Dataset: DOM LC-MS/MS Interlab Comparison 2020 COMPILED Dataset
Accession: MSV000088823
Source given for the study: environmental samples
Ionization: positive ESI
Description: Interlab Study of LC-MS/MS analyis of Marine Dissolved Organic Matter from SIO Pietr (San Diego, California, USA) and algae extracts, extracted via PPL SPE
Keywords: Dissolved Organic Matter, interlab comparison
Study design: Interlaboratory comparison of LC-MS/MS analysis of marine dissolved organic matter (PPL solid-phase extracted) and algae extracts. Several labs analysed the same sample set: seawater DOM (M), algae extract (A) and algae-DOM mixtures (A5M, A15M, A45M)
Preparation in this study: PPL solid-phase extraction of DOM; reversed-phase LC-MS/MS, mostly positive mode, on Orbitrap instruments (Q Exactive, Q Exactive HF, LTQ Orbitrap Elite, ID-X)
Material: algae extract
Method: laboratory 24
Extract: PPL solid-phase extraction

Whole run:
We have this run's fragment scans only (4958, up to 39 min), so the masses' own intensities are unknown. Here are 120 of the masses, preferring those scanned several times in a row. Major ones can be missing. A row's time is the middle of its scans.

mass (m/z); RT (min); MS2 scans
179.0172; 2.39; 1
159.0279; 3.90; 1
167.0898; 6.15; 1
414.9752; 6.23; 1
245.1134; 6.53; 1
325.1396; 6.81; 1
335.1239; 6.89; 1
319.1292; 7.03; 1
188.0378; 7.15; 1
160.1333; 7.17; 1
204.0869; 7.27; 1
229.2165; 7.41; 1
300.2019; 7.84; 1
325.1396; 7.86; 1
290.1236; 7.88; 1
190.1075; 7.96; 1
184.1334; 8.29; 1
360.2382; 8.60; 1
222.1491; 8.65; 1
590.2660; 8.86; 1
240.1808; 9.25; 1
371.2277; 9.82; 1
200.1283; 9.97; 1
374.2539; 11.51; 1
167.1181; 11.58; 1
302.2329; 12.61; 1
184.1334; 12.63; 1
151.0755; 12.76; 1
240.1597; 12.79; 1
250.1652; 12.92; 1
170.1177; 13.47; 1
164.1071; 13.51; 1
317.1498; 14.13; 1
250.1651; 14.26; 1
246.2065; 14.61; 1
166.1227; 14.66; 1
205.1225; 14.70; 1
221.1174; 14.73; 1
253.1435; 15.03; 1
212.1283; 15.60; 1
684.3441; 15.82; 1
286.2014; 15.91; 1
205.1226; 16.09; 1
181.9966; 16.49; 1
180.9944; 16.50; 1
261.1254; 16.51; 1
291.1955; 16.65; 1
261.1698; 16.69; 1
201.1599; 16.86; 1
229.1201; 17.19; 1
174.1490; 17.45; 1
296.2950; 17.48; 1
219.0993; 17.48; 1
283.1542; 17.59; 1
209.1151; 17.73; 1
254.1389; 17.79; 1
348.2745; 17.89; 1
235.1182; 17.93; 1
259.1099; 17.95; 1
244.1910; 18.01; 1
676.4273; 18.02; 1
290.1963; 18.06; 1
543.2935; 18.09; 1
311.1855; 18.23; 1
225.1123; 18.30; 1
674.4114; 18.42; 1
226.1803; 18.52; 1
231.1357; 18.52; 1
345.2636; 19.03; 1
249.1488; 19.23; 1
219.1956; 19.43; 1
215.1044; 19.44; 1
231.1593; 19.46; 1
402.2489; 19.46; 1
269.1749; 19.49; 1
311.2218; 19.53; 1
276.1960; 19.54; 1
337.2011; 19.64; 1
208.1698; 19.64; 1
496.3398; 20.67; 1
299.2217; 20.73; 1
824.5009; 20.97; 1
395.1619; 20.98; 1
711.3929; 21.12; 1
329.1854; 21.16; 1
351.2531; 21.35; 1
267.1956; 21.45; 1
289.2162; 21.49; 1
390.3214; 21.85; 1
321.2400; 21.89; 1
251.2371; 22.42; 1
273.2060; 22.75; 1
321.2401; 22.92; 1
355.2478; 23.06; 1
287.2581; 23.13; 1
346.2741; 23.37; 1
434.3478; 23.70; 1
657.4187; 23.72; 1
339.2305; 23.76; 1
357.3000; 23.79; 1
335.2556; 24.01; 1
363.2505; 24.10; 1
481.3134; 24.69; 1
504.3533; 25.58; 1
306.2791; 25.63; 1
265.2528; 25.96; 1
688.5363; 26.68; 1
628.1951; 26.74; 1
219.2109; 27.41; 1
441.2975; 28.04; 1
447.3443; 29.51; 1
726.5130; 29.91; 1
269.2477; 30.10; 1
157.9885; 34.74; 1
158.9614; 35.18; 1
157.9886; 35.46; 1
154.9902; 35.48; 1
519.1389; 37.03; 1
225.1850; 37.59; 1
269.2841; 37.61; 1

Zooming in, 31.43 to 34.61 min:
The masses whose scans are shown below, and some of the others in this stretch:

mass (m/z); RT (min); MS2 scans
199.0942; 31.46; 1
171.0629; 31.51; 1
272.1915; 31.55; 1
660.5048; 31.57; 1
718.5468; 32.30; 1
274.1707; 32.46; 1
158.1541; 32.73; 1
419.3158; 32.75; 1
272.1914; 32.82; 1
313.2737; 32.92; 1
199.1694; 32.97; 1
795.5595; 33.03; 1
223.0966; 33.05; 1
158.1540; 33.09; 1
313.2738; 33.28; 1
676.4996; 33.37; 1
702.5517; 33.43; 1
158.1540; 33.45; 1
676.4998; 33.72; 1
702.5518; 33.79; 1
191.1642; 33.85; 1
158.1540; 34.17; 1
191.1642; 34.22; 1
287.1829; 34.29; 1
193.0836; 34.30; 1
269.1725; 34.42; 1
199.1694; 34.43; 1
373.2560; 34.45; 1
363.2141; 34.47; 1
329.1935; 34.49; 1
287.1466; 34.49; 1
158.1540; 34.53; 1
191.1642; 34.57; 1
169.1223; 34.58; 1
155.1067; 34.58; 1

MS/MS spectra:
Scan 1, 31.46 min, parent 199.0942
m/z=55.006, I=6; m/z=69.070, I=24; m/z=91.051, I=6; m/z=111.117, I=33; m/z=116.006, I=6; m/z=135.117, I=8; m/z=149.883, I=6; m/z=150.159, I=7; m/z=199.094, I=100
Fragments with one fitting formula: 69.070 C5H9+.

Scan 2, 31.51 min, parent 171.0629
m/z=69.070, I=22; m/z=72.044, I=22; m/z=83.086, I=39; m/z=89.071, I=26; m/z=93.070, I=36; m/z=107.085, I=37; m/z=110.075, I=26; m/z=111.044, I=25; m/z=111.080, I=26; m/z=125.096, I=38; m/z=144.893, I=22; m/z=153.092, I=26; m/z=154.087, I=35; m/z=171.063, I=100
Tentative composition C6H12NaO4+. The call may need more than this one scan.

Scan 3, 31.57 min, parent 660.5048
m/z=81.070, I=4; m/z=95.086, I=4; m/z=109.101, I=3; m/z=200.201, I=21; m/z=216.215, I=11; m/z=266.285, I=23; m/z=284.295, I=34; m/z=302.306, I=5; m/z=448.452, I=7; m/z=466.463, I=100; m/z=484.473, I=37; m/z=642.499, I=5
Ion C36H70NO9+, likely [M+H]+ of C36H69NO9; structure open. (p = 0.99). Class: Sphingolipids.
Structure candidates for C36H69NO9 [M+H]+, most likely first: 0.20 CCCCCCCCCCCCCCCC(O)C(COC1OC(C(=O)O)C(O)C(O)C1O)NC(=O)CCCCCCCCCCC (in silico) | 0.80 none of these
Peak assignments: 484.473 C30H62NO3+ loss of C6H8O6 | 466.463 C30H60NO2+ loss of C6H10O7 | 448.452 C30H58NO+ | 302.306 C18H40NO2+ | 284.295 C18H38NO+ | 266.285 C18H36N+ | 200.201 C12H26NO+ | 95.086 C7H11+ | 81.070 C6H9+

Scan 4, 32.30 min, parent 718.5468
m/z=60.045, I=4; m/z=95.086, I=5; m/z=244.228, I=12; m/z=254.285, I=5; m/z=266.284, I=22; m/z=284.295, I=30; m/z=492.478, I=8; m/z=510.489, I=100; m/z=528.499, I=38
Ion C39H76NO10+, likely [M+H]+ of C39H75NO10; structure open. (p = 0.93). Class: Sphingolipids.
Structure candidates for C39H75NO10 [M+H]+, most likely first: 0.16 CCCCCCCCCCCCCCCC(O)C(COC1OC(C(=O)OC)C(O)C(O)C1O)NC(=O)C(O)CCCCCCCCCCCC | 0.84 none of these
Peak assignments: 528.499 C32H66NO4+ loss of C7H10O6 | 510.489 C32H64NO3+ | 492.478 C32H62NO2+ | 284.295 C18H38NO+ | 266.284 C18H36N+ | 254.285 C17H36N+ | 244.228 C14H30NO2+ | 95.086 C7H11+

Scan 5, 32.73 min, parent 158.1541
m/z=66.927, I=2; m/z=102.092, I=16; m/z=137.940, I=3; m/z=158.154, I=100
Ion C9H20NO+, likely [M+H]+ of C9H19NO; structure open. (p = 0.93).
Peak assignments: 158.154 precursor | 102.092 C5H12NO+ loss of C4H8

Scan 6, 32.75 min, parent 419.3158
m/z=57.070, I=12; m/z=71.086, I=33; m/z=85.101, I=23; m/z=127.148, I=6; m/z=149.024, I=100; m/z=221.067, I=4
Level 4: C26H43O4+.
Peak assignments: 149.024 C8H5O3+ | 127.148 C9H19+ | 85.101 C6H13+ | 71.086 C5H11+ | 57.070 C4H9+

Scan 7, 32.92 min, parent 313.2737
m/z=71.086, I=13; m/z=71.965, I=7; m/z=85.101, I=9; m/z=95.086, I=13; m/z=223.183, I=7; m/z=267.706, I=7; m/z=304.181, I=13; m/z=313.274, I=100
Tentative composition C19H37O3+. (p = 0.75).
Peak assignments: 313.274 precursor | 95.086 C7H11+ | 85.101 C6H13+ | 71.086 C5H11+

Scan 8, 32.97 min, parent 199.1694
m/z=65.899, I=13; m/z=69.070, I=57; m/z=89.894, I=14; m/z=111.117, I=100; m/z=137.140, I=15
Ion C12H23O2+, likely [M+H]+ of C12H22O2; structure open. (p = 0.90).
Structure candidates for C12H22O2 [M+H]+, most likely first: 0.35 1-Octen-3-yl butyrate, C=CC(CCCCC)OC(=O)CCC | 0.65 none of these
Peak assignments: 111.117 C8H15+ loss of C4H8O2 | 69.070 C5H9+ loss of C7H14O2

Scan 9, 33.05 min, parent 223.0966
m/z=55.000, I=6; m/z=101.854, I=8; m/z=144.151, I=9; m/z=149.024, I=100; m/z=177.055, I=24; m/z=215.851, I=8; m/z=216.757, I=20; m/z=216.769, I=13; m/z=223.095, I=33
Tentatively Diethyl phthalate, CCOC(=O)c1ccccc1C(=O)OCC (C12H14O4, [M+H]+). (p = 0.61).
Structure candidates for C12H14O4 [M+H]+, most likely first: 0.61 Diethyl phthalate, CCOC(=O)c1ccccc1C(=O)OCC | 0.03 Monobutyl phthalate, CCCCOC(=O)c1ccccc1C(=O)O | 0.36 none of these
Peak assignments: 223.095 precursor | 177.055 C10H9O3+ loss of C2H6O | 149.024 C8H5O3+ loss of C4H10O

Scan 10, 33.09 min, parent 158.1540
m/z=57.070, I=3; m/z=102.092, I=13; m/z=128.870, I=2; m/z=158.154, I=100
Ion C9H20NO+, likely [M+H]+ of C9H19NO; structure open. (p = 0.95).
Structure candidates for C9H19NO [M+H]+, most likely first: 0.13 N-tert-butyl-2,2-dimethylpropanamide, CC(C)(C)NC(=O)C(C)(C)C | 0.03 N,N-dibutylformamide, CCCCN(C=O)CCCC | 0.84 none of these
Peak assignments: 158.154 precursor | 102.092 C5H12NO+ loss of C4H8 | 57.070 C4H9+ loss of C5H11NO

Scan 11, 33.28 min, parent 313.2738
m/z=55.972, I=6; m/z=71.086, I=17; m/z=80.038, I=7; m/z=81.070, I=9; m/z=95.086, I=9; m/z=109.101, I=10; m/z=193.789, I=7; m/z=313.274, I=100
The ion is C19H37O3+. (p = 0.97).
Peak assignments: 313.274 precursor | 109.101 C8H13+ | 95.086 C7H11+ | 81.070 C6H9+ | 71.086 C5H11+

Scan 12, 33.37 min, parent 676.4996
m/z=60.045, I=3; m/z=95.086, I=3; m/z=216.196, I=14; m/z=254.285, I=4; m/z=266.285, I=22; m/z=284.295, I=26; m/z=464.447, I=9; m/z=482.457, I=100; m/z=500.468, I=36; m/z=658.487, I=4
Ion C36H70NO10+, likely [M+H]+ of C36H69NO10; structure open. (p = 0.96).
Structure candidates for C36H69NO10 [M+H]+, most likely first: 0.19 CCCCCCCCCCCCCCCC(O)C(COC1OC(C(=O)O)C(O)C(O)C1O)NC(=O)C(O)CCCCCCCCCC (in silico) | 0.81 none of these
Peak assignments: 500.468 C30H62NO4+ loss of C6H8O6 | 482.457 C30H60NO3+ loss of C6H10O7 | 464.447 C30H58NO2+ | 284.295 C18H38NO+ | 266.285 C18H36N+ | 216.196 C12H26NO2+

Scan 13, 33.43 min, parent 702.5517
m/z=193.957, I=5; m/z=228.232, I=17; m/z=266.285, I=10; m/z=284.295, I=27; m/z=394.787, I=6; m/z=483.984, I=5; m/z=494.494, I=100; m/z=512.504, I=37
Ion C39H76NO9+, likely [M+H]+ of C39H75NO9; structure open. (p = 0.83). Class: Sphingolipids.
Peak assignments: 512.504 C32H66NO3+ loss of C7H10O6 | 494.494 C32H64NO2+ | 284.295 C18H38NO+ | 266.285 C18H36N+ | 228.232 C14H30NO+

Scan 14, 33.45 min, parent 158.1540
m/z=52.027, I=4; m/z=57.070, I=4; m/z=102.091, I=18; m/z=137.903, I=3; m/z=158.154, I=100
Ion C9H20NO+, likely [M+H]+ of C9H19NO; structure open. (p = 0.94).
Peak assignments: 158.154 precursor | 102.091 C5H12NO+ loss of C4H8 | 57.070 C4H9+ loss of C5H11NO

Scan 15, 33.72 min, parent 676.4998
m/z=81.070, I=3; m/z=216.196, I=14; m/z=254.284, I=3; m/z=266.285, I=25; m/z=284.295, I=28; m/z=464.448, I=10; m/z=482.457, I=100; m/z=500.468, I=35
Ion C36H70NO10+, likely [M+H]+ of C36H69NO10; structure open. (p = 0.96).
Structure candidates for C36H69NO10 [M+H]+, most likely first: 0.19 CCCCCCCCCCCCCCCC(O)C(COC1OC(C(=O)O)C(O)C(O)C1O)NC(=O)C(O)CCCCCCCCCC (in silico) | 0.81 none of these
Peak assignments: 500.468 C30H62NO4+ loss of C6H8O6 | 482.457 C30H60NO3+ loss of C6H10O7 | 464.448 C30H58NO2+ | 284.295 C18H38NO+ | 266.285 C18H36N+ | 216.196 C12H26NO2+

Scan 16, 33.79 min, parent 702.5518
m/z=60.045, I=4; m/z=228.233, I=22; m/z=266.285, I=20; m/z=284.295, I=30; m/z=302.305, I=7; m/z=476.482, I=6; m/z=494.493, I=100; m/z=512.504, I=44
Ion C39H76NO9+, likely [M+H]+ of C39H75NO9; structure open. (p = 0.85). Class: Sphingolipids.
Peak assignments: 512.504 C32H66NO3+ loss of C7H10O6 | 494.493 C32H64NO2+ | 476.482 C32H62NO+ | 302.305 C18H40NO2+ | 284.295 C18H38NO+ | 266.285 C18H36N+ | 228.233 C14H30NO+ | 60.045 C2H6NO+

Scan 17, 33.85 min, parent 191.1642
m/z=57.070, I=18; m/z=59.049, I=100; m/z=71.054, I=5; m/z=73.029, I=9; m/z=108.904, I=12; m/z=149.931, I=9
Ion C10H23O3+, likely [M+H]+ of C10H22O3; structure open. (p = 0.97). Class: Organooxygen compounds.
Structure candidates for C10H22O3 [M+H]+, most likely first: 0.19 1-(1-butoxypropan-2-yloxy)propan-2-ol, CCCCOCC(C)OCC(C)O | 0.03 2-(2-butoxypropoxy)propan-1-ol, CCCCOC(C)COC(C)CO | 0.78 none of these
Peak assignments: 73.029 C3H5O2+ | 59.049 C3H7O+ loss of C7H16O2 | 57.070 C4H9+ loss of C6H14O3

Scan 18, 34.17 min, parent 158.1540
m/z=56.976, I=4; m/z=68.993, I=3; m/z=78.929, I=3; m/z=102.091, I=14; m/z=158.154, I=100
Ion C9H20NO+, likely [M+H]+ of C9H19NO; structure open. (p = 0.93).
Peak assignments: 158.154 precursor | 102.091 C5H12NO+ loss of C4H8

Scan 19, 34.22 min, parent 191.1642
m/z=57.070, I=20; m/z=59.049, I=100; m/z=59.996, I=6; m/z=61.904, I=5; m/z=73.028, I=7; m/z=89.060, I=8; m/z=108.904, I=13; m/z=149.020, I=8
Ion C10H23O3+, likely [M+H]+ of C10H22O3; structure open. (p = 0.96). Class: Organooxygen compounds.
Structure candidates for C10H22O3 [M+H]+, most likely first: 0.19 1-(1-butoxypropan-2-yloxy)propan-2-ol, CCCCOCC(C)OCC(C)O | 0.03 2-(2-butoxypropoxy)propan-1-ol, CCCCOC(C)COC(C)CO | 0.78 none of these
Peak assignments: 89.060 C4H9O2+ loss of C6H14O | 73.028 C3H5O2+ | 59.049 C3H7O+ loss of C7H16O2 | 57.070 C4H9+ loss of C6H14O3

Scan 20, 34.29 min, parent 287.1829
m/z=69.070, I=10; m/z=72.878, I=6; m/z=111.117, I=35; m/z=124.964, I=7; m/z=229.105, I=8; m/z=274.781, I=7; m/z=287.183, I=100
Fragments with one fitting formula: 111.117 C8H15+, 69.070 C5H9+. Formula candidates: C19H27S+ 0.13.

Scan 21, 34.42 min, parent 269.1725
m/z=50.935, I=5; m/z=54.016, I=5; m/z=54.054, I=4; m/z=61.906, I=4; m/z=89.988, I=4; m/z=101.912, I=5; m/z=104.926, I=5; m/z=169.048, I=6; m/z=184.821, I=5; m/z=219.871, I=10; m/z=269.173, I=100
Tentative composition C13H26NaO4+.

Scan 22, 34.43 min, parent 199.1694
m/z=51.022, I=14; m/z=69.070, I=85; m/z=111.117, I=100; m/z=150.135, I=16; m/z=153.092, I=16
Ion C12H23O2+, likely [M+H]+ of C12H22O2; structure open. (p = 0.88).
Structure candidates for C12H22O2 [M+H]+, most likely first: 0.35 1-Octen-3-yl butyrate, C=CC(CCCCC)OC(=O)CCC | 0.65 none of these
Peak assignments: 111.117 C8H15+ loss of C4H8O2 | 69.070 C5H9+ loss of C7H14O2

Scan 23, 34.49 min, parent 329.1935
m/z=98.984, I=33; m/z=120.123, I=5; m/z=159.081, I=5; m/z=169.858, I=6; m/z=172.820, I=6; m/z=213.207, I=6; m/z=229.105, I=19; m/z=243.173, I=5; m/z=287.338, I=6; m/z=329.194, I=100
Tentative composition C15H30NaO6+. (p = 0.66).
Peak assignments: 329.194 precursor | 229.105 C9H18NaO5+ loss of C6H12O | 159.081 C11H11O+

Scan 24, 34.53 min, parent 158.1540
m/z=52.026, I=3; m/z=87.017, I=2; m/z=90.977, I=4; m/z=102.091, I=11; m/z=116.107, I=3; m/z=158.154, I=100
Ion C9H20NO+, likely [M+H]+ of C9H19NO; structure open. (p = 0.92).
Peak assignments: 158.154 precursor | 116.107 C6H14NO+ loss of C3H6 | 102.091 C5H12NO+ loss of C4H8

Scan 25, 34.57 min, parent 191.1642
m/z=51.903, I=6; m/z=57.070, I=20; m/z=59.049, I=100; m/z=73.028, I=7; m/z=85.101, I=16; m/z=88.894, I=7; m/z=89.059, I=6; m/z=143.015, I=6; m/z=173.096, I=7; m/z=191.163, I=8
Ion C10H23O3+, likely [M+H]+ of C10H22O3; structure open. (p = 0.97). Class: Organooxygen compounds.
Peak assignments: 191.163 precursor | 89.059 C4H9O2+ loss of C6H14O | 85.101 C6H13+ loss of C4H10O3 | 73.028 C3H5O2+ | 59.049 C3H7O+ loss of C7H16O2 | 57.070 C4H9+ loss of C6H14O3

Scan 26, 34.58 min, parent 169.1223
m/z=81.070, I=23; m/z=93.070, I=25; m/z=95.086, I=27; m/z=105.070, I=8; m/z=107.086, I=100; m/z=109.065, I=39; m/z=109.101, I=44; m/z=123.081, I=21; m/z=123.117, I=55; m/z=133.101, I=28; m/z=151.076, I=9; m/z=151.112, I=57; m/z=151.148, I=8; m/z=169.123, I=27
Ion C10H17O2+, likely [M+H]+ of C10H16O2; structure open. (p = 0.94).
Peak assignments: 169.123 precursor | 151.112 C10H15O+ loss of H2O | 133.101 C10H13+ loss of 2 H2O | 123.117 C9H15+ loss of CH2O2 | 123.081 C8H11O+ loss of C2H6O | 109.101 C8H13+ loss of C2H4O2 | 109.065 C7H9O+ loss of C3H8O | 107.086 C8H11+ loss of C2H6O2 | 105.070 C8H9+ | 95.086 C7H11+ loss of C3H6O2 | 93.070 C7H9+ loss of C3H8O2 | 81.070 C6H9+ loss of C4H8O2

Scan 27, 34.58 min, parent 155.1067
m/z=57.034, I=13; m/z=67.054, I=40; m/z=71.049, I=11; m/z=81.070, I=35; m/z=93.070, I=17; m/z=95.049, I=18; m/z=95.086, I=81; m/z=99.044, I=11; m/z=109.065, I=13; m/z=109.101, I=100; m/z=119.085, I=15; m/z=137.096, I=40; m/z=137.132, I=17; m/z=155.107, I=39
Ion C9H15O2+, likely [M+H]+ of C9H14O2; structure open. (p = 0.82).
Structure candidates for C9H14O2 [M+H]+, most likely first: 0.11 5-pent-1-enyloxolan-2-one, CCCC=CC1CCC(=O)O1 | 0.89 none of these
Peak assignments: 155.107 precursor | 137.096 C9H13O+ loss of H2O | 119.085 C9H11+ loss of 2 H2O | 109.101 C8H13+ loss of CH2O2 | 109.065 C7H9O+ loss of C2H6O | 99.044 C5H7O2+ loss of C4H8 | 95.086 C7H11+ loss of C2H4O2 | 95.049 C6H7O+ loss of C3H8O | 93.070 C7H9+ loss of C2H6O2 | 81.070 C6H9+ loss of C3H6O2 | 71.049 C4H7O+ loss of C5H8O | 67.054 C5H7+ loss of C4H8O2 | 57.034 C3H5O+ loss of C6H10O

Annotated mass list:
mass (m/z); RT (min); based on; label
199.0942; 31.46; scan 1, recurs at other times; unassigned (perhaps background, or a peak's tail)
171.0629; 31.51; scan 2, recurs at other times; tentatively C6H12NaO4+ (perhaps background, or a peak's tail)
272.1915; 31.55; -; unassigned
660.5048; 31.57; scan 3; probably C36H69NO9 [M+H]+
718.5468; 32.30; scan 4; probably C39H75NO10 [M+H]+
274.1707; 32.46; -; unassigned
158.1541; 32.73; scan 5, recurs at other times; probably C9H19NO [M+H]+ (perhaps background, or a peak's tail)
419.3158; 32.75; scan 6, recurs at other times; C26H43O4+ (perhaps background, or a peak's tail)
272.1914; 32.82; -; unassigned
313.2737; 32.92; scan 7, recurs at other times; tentatively C19H37O3+ (perhaps background, or a peak's tail)
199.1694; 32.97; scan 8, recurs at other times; probably C12H22O2 [M+H]+ (perhaps background, or a peak's tail)
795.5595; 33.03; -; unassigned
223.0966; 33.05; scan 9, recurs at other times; tentatively Diethyl phthalate, C12H14O4 [M+H]+, usually a lab contaminant (perhaps background, or a peak's tail)
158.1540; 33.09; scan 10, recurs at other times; probably C9H19NO [M+H]+ (perhaps background, or a peak's tail)
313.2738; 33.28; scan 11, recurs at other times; C19H37O3+ (perhaps background, or a peak's tail)
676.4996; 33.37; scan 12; probably C36H69NO10 [M+H]+
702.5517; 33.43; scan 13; probably C39H75NO9 [M+H]+
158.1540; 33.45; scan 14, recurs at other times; probably C9H19NO [M+H]+ (perhaps background, or a peak's tail)
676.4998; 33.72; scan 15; probably C36H69NO10 [M+H]+
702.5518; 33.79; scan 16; probably C39H75NO9 [M+H]+
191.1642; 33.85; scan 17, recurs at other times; probably C10H22O3 [M+H]+ (perhaps background, or a peak's tail)
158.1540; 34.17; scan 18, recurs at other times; probably C9H19NO [M+H]+ (perhaps background, or a peak's tail)
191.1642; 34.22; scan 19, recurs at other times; probably C10H22O3 [M+H]+ (perhaps background, or a peak's tail)
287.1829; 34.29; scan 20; unassigned
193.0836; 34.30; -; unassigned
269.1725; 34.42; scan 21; tentatively C13H26NaO4+
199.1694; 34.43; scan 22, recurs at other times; probably C12H22O2 [M+H]+ (perhaps background, or a peak's tail)
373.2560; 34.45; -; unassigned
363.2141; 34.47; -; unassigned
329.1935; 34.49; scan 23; tentatively C15H30NaO6+
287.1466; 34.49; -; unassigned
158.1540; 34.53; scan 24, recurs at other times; probably C9H19NO [M+H]+ (perhaps background, or a peak's tail)
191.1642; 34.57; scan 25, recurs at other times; probably C10H22O3 [M+H]+ (perhaps background, or a peak's tail)
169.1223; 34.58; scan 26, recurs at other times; probably C10H16O2 [M+H]+ (perhaps background, or a peak's tail)
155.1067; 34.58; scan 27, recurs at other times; probably C9H14O2 [M+H]+ (perhaps background, or a peak's tail)